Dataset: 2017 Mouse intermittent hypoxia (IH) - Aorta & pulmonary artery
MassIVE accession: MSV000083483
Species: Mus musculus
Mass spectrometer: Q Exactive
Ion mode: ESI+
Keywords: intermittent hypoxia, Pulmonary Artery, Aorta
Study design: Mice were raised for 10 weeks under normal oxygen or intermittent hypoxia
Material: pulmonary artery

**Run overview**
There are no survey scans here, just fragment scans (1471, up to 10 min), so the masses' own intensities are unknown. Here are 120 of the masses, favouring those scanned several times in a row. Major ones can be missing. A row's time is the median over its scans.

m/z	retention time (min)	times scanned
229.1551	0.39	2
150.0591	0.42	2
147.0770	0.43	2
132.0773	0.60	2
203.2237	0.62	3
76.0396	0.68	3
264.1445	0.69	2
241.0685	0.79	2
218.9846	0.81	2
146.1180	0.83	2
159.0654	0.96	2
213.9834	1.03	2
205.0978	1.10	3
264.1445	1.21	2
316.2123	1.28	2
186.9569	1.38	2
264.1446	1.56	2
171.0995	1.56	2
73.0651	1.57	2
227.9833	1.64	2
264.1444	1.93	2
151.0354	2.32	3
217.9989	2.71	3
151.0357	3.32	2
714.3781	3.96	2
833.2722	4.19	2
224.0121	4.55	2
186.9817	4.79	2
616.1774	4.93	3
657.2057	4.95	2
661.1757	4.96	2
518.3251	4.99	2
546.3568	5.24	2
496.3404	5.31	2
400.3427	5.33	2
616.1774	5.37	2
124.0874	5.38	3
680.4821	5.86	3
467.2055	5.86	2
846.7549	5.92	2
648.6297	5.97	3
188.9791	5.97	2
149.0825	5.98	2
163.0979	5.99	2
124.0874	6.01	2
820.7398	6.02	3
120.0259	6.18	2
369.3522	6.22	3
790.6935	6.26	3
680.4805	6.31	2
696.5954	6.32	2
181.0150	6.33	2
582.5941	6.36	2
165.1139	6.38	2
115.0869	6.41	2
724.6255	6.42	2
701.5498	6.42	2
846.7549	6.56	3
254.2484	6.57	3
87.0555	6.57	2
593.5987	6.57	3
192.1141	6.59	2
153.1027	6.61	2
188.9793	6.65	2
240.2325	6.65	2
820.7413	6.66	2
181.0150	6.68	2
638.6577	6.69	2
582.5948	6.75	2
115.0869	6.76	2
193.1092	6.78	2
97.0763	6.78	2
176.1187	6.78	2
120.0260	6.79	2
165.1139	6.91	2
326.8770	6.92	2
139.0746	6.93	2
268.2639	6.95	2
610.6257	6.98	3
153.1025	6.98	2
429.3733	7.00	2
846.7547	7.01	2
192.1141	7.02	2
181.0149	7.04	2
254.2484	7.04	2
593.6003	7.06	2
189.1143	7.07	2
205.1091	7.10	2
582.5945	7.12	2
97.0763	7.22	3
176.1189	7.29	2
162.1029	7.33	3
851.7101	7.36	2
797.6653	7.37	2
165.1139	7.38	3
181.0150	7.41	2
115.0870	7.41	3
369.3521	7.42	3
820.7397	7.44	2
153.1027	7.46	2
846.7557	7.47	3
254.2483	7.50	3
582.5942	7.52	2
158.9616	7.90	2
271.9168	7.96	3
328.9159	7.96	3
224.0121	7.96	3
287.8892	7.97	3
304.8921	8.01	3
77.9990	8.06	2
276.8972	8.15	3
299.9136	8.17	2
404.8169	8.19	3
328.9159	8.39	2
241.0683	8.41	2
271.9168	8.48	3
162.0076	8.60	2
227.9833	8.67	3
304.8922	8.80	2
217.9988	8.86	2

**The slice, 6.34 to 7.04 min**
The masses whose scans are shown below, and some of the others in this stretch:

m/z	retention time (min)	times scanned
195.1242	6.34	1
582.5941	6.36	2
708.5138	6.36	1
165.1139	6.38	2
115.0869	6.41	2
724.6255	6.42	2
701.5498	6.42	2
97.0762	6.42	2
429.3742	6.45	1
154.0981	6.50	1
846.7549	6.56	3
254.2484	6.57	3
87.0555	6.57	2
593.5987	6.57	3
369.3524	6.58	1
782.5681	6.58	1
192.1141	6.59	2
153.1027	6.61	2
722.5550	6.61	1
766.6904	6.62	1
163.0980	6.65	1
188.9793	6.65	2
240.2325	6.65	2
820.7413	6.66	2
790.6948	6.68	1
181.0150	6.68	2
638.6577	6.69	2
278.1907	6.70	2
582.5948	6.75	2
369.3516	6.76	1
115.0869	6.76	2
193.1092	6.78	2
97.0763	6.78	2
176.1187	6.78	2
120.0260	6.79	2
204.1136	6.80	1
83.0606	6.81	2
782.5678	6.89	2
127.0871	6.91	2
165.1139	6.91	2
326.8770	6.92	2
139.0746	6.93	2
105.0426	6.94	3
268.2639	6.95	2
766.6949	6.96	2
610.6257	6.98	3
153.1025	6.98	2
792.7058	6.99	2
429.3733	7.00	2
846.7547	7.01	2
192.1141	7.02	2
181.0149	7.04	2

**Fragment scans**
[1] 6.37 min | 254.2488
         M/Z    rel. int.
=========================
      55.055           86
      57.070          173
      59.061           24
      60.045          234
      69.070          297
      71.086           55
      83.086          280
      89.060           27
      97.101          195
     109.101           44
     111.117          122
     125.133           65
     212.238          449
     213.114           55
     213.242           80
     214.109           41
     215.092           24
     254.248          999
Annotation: C16H32NO+; most likely C16H31NO as [M+H]+. No structure assigned.
Peaks:
254.248 C16H32NO+ precursor
212.238 C14H30N+
125.133 C9H17+
111.117 C8H15+
109.101 C8H13+
97.101 C7H13+
83.086 C6H11+
71.086 C5H11+
69.070 C5H9+
60.045 C2H6NO+
57.070 C4H9+
55.055 C4H7+

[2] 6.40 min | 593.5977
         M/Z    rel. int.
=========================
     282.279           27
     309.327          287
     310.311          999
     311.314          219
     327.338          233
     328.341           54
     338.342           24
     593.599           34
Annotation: Likely CCCCCCCCCCCCCCCCCC(=O)NCCNC(=O)CCCCCCCCCCCCCCCCC or a close isomer (C38H76N2O2, [M+H]+). Likely class: Fatty Acyls.
Peaks:
593.599 C38H77N2O2+ precursor
327.338 C20H43N2O+
310.311 C20H40NO+
309.327 C20H41N2+

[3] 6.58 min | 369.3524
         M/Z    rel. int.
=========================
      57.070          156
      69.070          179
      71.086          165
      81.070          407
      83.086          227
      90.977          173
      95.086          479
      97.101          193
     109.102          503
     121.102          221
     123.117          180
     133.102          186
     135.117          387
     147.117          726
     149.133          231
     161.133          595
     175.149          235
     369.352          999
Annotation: Composition C27H45+; not identified further.
Peaks:
369.352 C27H45+ precursor
175.149 C13H19+
161.133 C12H17+
149.133 C11H17+
147.117 C11H15+
135.117 C10H15+
133.102 C10H13+
123.117 C9H15+
121.102 C9H13+
109.102 C8H13+
97.101 C7H13+
95.086 C7H11+
83.086 C6H11+
81.070 C6H9+
71.086 C5H11+
69.070 C5H9+
57.070 C4H9+

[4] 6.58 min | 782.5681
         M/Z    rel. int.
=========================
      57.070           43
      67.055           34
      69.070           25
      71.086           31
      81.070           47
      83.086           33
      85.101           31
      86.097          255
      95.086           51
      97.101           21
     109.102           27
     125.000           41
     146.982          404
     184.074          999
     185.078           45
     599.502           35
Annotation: Composition C42H82NNaO8P+; not identified further. Likely class: Glycerophospholipids.
Peaks:
146.982 C2H5NaO4P+
95.086 C7H11+
86.097 C5H12N+
81.070 C6H9+
57.070 C4H9+

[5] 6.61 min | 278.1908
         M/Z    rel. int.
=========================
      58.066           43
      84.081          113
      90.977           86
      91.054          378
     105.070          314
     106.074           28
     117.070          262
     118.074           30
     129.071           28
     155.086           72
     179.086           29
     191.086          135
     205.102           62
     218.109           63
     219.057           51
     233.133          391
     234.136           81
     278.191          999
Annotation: Composition C20H24N+; not identified further. Likely class: Dibenzocycloheptenes.
Peaks:
278.191 C20H24N+ precursor
233.133 C18H17+
218.109 C17H14+•
205.102 C16H13+
191.086 C15H11+
179.086 C14H11+
155.086 C12H11+
129.071 C10H9+
117.070 C9H9+
105.070 C8H9+
91.054 C7H7+
84.081 C5H10N+
58.066 C3H8N+

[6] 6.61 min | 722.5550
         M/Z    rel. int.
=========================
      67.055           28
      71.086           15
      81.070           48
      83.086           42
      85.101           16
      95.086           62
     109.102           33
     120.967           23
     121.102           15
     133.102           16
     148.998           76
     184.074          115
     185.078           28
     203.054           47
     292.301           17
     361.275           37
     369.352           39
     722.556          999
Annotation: Fragments with one fitting formula: 133.102 C10H13+, 121.102 C9H13+, 109.102 C8H13+, 95.086 C7H11+, 85.101 C6H13+, 83.086 C6H11+, 81.070 C6H9+, 71.086 C5H11+, 67.055 C5H7+.

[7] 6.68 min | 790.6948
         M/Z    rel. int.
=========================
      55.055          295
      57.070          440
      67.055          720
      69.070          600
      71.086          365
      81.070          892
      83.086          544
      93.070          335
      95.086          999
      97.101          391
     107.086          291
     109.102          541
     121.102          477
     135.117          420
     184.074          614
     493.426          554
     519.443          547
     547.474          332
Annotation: Level 3: TG 46:3 | C49H88O6 | [M+NH4]+. Sum composition; the individual chains are not resolved.
Peaks:
547.474 C35H63O4+
519.443 C33H59O4+
493.426 C31H57O4+
135.117 C10H15+
121.102 C9H13+
109.102 C8H13+
107.086 C8H11+
97.101 C7H13+
95.086 C7H11+
93.070 C7H9+
83.086 C6H11+
81.070 C6H9+
71.086 C5H11+
69.070 C5H9+
67.055 C5H7+
57.070 C4H9+
55.055 C4H7+

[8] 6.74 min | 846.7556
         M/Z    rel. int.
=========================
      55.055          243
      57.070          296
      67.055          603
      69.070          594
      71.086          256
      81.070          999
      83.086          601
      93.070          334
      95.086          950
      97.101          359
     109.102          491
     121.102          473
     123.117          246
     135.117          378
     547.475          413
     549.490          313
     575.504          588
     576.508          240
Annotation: Lipid: TG 50:3 (C53H96O6, [M+NH4]+). Sum composition; the individual chains are not resolved.
Peaks:
575.504 C37H67O4+
549.490 C35H65O4+
547.475 C35H63O4+
135.117 C10H15+
123.117 C9H15+
121.102 C9H13+
109.102 C8H13+
97.101 C7H13+
95.086 C7H11+
93.070 C7H9+
83.086 C6H11+
81.070 C6H9+
71.086 C5H11+
69.070 C5H9+
67.055 C5H7+
57.070 C4H9+
55.055 C4H7+

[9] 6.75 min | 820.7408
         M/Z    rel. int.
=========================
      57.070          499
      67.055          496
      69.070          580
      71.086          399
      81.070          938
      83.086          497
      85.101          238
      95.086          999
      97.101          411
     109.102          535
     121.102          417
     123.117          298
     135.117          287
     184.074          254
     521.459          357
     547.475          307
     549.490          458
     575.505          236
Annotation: triacylglycerol; TG 48:2; C51H94O6; [M+NH4]+. Sum composition; the individual chains are not resolved.
Peaks:
575.505 C37H67O4+
549.490 C35H65O4+
547.475 C35H63O4+
521.459 C33H61O4+
135.117 C10H15+
123.117 C9H15+
121.102 C9H13+
109.102 C8H13+
97.101 C7H13+
95.086 C7H11+
85.101 C6H13+
83.086 C6H11+
81.070 C6H9+
71.086 C5H11+
69.070 C5H9+
67.055 C5H7+
57.070 C4H9+

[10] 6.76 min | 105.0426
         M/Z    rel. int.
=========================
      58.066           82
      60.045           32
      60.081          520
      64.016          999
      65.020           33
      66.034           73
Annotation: Composition C4H6N2Na+; not identified further. This ion alone may not settle the call.
Peaks:
66.034 C4H4N+
64.016 C2H3NNa+

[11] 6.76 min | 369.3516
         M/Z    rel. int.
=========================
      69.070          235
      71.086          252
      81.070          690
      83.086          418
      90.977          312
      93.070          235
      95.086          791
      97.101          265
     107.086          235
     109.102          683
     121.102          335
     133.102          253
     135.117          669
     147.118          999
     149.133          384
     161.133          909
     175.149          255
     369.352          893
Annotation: Composition C27H45+; not identified further. Likely class: Steroids and steroid derivatives.
Peaks:
369.352 C27H45+ precursor
175.149 C13H19+
161.133 C12H17+
149.133 C11H17+
147.118 C11H15+
135.117 C10H15+
133.102 C10H13+
121.102 C9H13+
109.102 C8H13+
107.086 C8H11+
97.101 C7H13+
95.086 C7H11+
93.070 C7H9+
83.086 C6H11+
81.070 C6H9+
71.086 C5H11+
69.070 C5H9+

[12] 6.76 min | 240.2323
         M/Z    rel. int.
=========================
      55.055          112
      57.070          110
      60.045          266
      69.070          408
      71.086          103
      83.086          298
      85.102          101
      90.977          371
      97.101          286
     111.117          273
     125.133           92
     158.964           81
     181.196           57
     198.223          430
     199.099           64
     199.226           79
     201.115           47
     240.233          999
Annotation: Composition C15H30NO+; not identified further.
Peaks:
240.233 C15H30NO+ precursor
198.223 C13H28N+
181.196 C13H25+
125.133 C9H17+
111.117 C8H15+
97.101 C7H13+
85.102 C6H13+
83.086 C6H11+
71.086 C5H11+
69.070 C5H9+
60.045 C2H6NO+
57.070 C4H9+
55.055 C4H7+

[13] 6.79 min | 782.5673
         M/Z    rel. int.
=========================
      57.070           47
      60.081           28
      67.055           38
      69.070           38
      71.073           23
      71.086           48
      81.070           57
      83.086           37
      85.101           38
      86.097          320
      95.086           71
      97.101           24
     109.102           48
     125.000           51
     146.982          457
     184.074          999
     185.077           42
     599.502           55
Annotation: Composition C42H82NNaO8P+; not identified further. Likely class: Glycerophospholipids.
Peaks:
599.502 C37H68NaO4+
146.982 C2H5NaO4P+
109.102 C8H13+
95.086 C7H11+
86.097 C5H12N+
81.070 C6H9+
71.086 C5H11+
57.070 C4H9+

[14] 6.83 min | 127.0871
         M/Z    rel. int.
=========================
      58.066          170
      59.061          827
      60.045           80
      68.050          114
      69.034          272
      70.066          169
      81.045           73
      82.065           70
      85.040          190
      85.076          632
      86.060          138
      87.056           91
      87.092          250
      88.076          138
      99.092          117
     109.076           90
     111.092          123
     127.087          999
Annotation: Composition C6H11N2O+; not identified further.
Peaks:
127.087 C6H11N2O+ precursor
109.076 C6H9N2+
99.092 C5H11N2+
88.076 C4H10NO+
87.056 C3H7N2O+
86.060 C4H8NO+
85.076 C4H9N2+
85.040 C3H5N2O+
82.065 C5H8N+
81.045 C4H5N2+
70.066 C4H8N+
69.034 C4H5O+
68.050 C4H6N+
60.045 C2H6NO+
59.061 C2H7N2+
58.066 C3H8N+

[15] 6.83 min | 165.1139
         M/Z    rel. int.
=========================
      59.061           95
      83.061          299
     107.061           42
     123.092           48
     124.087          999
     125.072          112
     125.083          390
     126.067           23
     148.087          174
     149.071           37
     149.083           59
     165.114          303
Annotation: Composition C8H13N4+; not identified further.
Peaks:
165.114 C8H13N4+ precursor
149.083 C7H9N4+
148.087 C8H10N3+
125.083 C5H9N4+
124.087 C6H10N3+
123.092 C7H11N2+
107.061 C6H7N2+
83.061 C4H7N2+
59.061 C2H7N2+

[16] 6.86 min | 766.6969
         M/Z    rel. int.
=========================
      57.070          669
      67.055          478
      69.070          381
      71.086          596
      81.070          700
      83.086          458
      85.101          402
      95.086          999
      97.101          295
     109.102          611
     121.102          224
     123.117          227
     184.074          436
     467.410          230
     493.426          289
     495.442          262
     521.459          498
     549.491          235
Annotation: Level 3: TG 44:1 | C47H88O6 | [M+NH4]+.
Peaks:
549.491 C35H65O4+
521.459 C33H61O4+
495.442 C31H59O4+
493.426 C31H57O4+
467.410 C29H55O4+
123.117 C9H15+
121.102 C9H13+
109.102 C8H13+
97.101 C7H13+
95.086 C7H11+
85.101 C6H13+
83.086 C6H11+
81.070 C6H9+
71.086 C5H11+
69.070 C5H9+
67.055 C5H7+
57.070 C4H9+

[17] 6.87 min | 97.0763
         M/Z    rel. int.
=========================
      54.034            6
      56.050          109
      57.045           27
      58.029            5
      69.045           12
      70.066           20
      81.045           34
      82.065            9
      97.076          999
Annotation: Composition C5H9N2+; not identified further.
Peaks:
97.076 C5H9N2+ precursor
81.045 C4H5N2+
70.066 C4H8N+
69.045 C3H5N2+
57.045 C2H5N2+
56.050 C3H6N+
54.034 C3H4N+

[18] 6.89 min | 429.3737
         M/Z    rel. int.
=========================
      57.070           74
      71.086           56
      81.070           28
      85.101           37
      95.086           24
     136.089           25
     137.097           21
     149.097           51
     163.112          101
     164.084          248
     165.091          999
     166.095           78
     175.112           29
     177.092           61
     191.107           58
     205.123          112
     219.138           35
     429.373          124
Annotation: Composition C29H49O2+; not identified further. Likely class: Prenol lipids.
Structure candidates for C29H48O2 [M+H]+, most likely first:
Cc1c(C)c2c(c(C)c1O)CCC(C)(C=CCC(C)CCCC(C)CCCC(C)C)O2 (26%)
something else (74%)
Peaks:
429.373 C29H49O2+ precursor
205.123 C13H17O2+
191.107 C12H15O2+
177.092 C11H13O2+
165.091 C10H13O2+
164.084 C10H12O2+•
163.112 C11H15O+
149.097 C10H13O+
71.086 C5H11+
57.070 C4H9+

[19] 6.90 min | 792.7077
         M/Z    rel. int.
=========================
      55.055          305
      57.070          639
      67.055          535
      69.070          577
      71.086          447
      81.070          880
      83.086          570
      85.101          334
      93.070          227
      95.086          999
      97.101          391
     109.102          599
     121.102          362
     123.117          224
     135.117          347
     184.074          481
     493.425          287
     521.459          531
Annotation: Lipid: TG 46:2 (C49H90O6, [M+NH4]+). Sum composition; the individual chains are not resolved.
Peaks:
521.459 C33H61O4+
493.425 C31H57O4+
135.117 C10H15+
123.117 C9H15+
121.102 C9H13+
109.102 C8H13+
97.101 C7H13+
95.086 C7H11+
93.070 C7H9+
85.101 C6H13+
83.086 C6H11+
81.070 C6H9+
71.086 C5H11+
69.070 C5H9+
67.055 C5H7+
57.070 C4H9+
55.055 C4H7+

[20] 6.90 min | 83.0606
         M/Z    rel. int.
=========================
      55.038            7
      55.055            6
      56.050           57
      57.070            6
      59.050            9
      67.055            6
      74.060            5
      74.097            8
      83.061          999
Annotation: C4H7N2+; most likely C4H6N2 as [M+H]+. No structure assigned.
Structure candidates for C4H6N2 [M+H]+, most likely first:
1-Methylimidazole, Cn1ccnc1 (36%)
4-methylimidazole, Cc1cnc[nH]1 (7%)
something else (57%)
Peaks:
83.061 C4H7N2+ precursor
56.050 C3H6N+

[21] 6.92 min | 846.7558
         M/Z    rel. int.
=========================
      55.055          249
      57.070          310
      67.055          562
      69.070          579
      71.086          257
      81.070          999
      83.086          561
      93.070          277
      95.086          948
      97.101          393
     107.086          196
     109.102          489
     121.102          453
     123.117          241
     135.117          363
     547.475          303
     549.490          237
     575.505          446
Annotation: Level 3: TG 50:3 | C53H96O6 | [M+NH4]+. Sum composition; the individual chains are not resolved.
Peaks:
575.505 C37H67O4+
549.490 C35H65O4+
547.475 C35H63O4+
135.117 C10H15+
123.117 C9H15+
121.102 C9H13+
109.102 C8H13+
107.086 C8H11+
97.101 C7H13+
95.086 C7H11+
93.070 C7H9+
83.086 C6H11+
81.070 C6H9+
71.086 C5H11+
69.070 C5H9+
67.055 C5H7+
57.070 C4H9+
55.055 C4H7+

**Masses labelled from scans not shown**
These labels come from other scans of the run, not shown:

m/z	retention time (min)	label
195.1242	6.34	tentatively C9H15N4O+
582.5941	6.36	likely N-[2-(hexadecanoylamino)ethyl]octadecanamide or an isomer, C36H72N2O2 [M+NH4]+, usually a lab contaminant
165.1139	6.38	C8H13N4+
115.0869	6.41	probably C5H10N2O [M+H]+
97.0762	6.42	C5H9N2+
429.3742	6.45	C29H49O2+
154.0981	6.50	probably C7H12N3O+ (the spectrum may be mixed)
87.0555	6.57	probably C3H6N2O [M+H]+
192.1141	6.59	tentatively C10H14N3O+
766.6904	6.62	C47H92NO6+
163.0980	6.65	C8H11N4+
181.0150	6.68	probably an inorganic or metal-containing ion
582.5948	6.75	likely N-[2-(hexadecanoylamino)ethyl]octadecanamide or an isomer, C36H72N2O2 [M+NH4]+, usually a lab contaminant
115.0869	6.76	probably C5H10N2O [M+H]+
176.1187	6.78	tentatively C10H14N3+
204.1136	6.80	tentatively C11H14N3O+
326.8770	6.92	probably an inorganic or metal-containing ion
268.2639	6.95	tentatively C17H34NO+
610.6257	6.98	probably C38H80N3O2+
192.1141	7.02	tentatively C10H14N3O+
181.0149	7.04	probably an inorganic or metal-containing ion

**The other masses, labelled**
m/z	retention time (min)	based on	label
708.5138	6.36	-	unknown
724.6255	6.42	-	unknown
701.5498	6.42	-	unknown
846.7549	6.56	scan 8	TG 50:3, C53H96O6 [M+NH4]+
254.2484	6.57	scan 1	probably C16H31NO [M+H]+
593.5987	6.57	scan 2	likely CCCCCCCCCCCCCCCCCC(=O)NCCNC(=O)CCCCCCCCCCCCCCCCC or an isomer, C38H76N2O2 [M+H]+, usually a lab contaminant
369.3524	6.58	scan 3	C27H45+
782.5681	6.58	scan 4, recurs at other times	C42H82NNaO8P+ (perhaps background, or a peak's tail)
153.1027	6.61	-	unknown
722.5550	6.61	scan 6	unknown
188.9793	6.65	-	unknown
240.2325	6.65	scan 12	C15H30NO+
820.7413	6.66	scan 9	TG 48:2, C51H94O6 [M+NH4]+
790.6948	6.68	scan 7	TG 46:3, C49H88O6 [M+NH4]+
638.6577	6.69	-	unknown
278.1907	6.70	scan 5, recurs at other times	C20H24N+ (perhaps background, or a peak's tail)
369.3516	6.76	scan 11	C27H45+
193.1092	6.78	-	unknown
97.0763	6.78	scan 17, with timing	probably [M+H-H2O]+ of the molecule that gives 115.0869 (C5H10N2O)
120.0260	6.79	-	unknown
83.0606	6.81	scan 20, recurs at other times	probably C4H6N2 [M+H]+ (perhaps background, or a peak's tail)
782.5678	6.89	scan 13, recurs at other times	C42H82NNaO8P+ (perhaps background, or a peak's tail)
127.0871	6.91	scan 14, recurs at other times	C6H11N2O+ (perhaps background, or a peak's tail)
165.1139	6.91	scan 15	C8H13N4+
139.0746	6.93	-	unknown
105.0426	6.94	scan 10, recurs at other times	probably C4H6N2Na+ (perhaps background, or a peak's tail)
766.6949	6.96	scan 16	TG 44:1, C47H88O6 [M+NH4]+
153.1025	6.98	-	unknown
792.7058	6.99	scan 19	TG 46:2, C49H90O6 [M+NH4]+
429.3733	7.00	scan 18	C29H49O2+
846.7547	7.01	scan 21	TG 50:3, C53H96O6 [M+NH4]+

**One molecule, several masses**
- At 6.76 min, 2 masses probably come from one molecule, C5H10N2O: 115.0869 [M+H]+ and 97.0763 [M+H-H2O]+.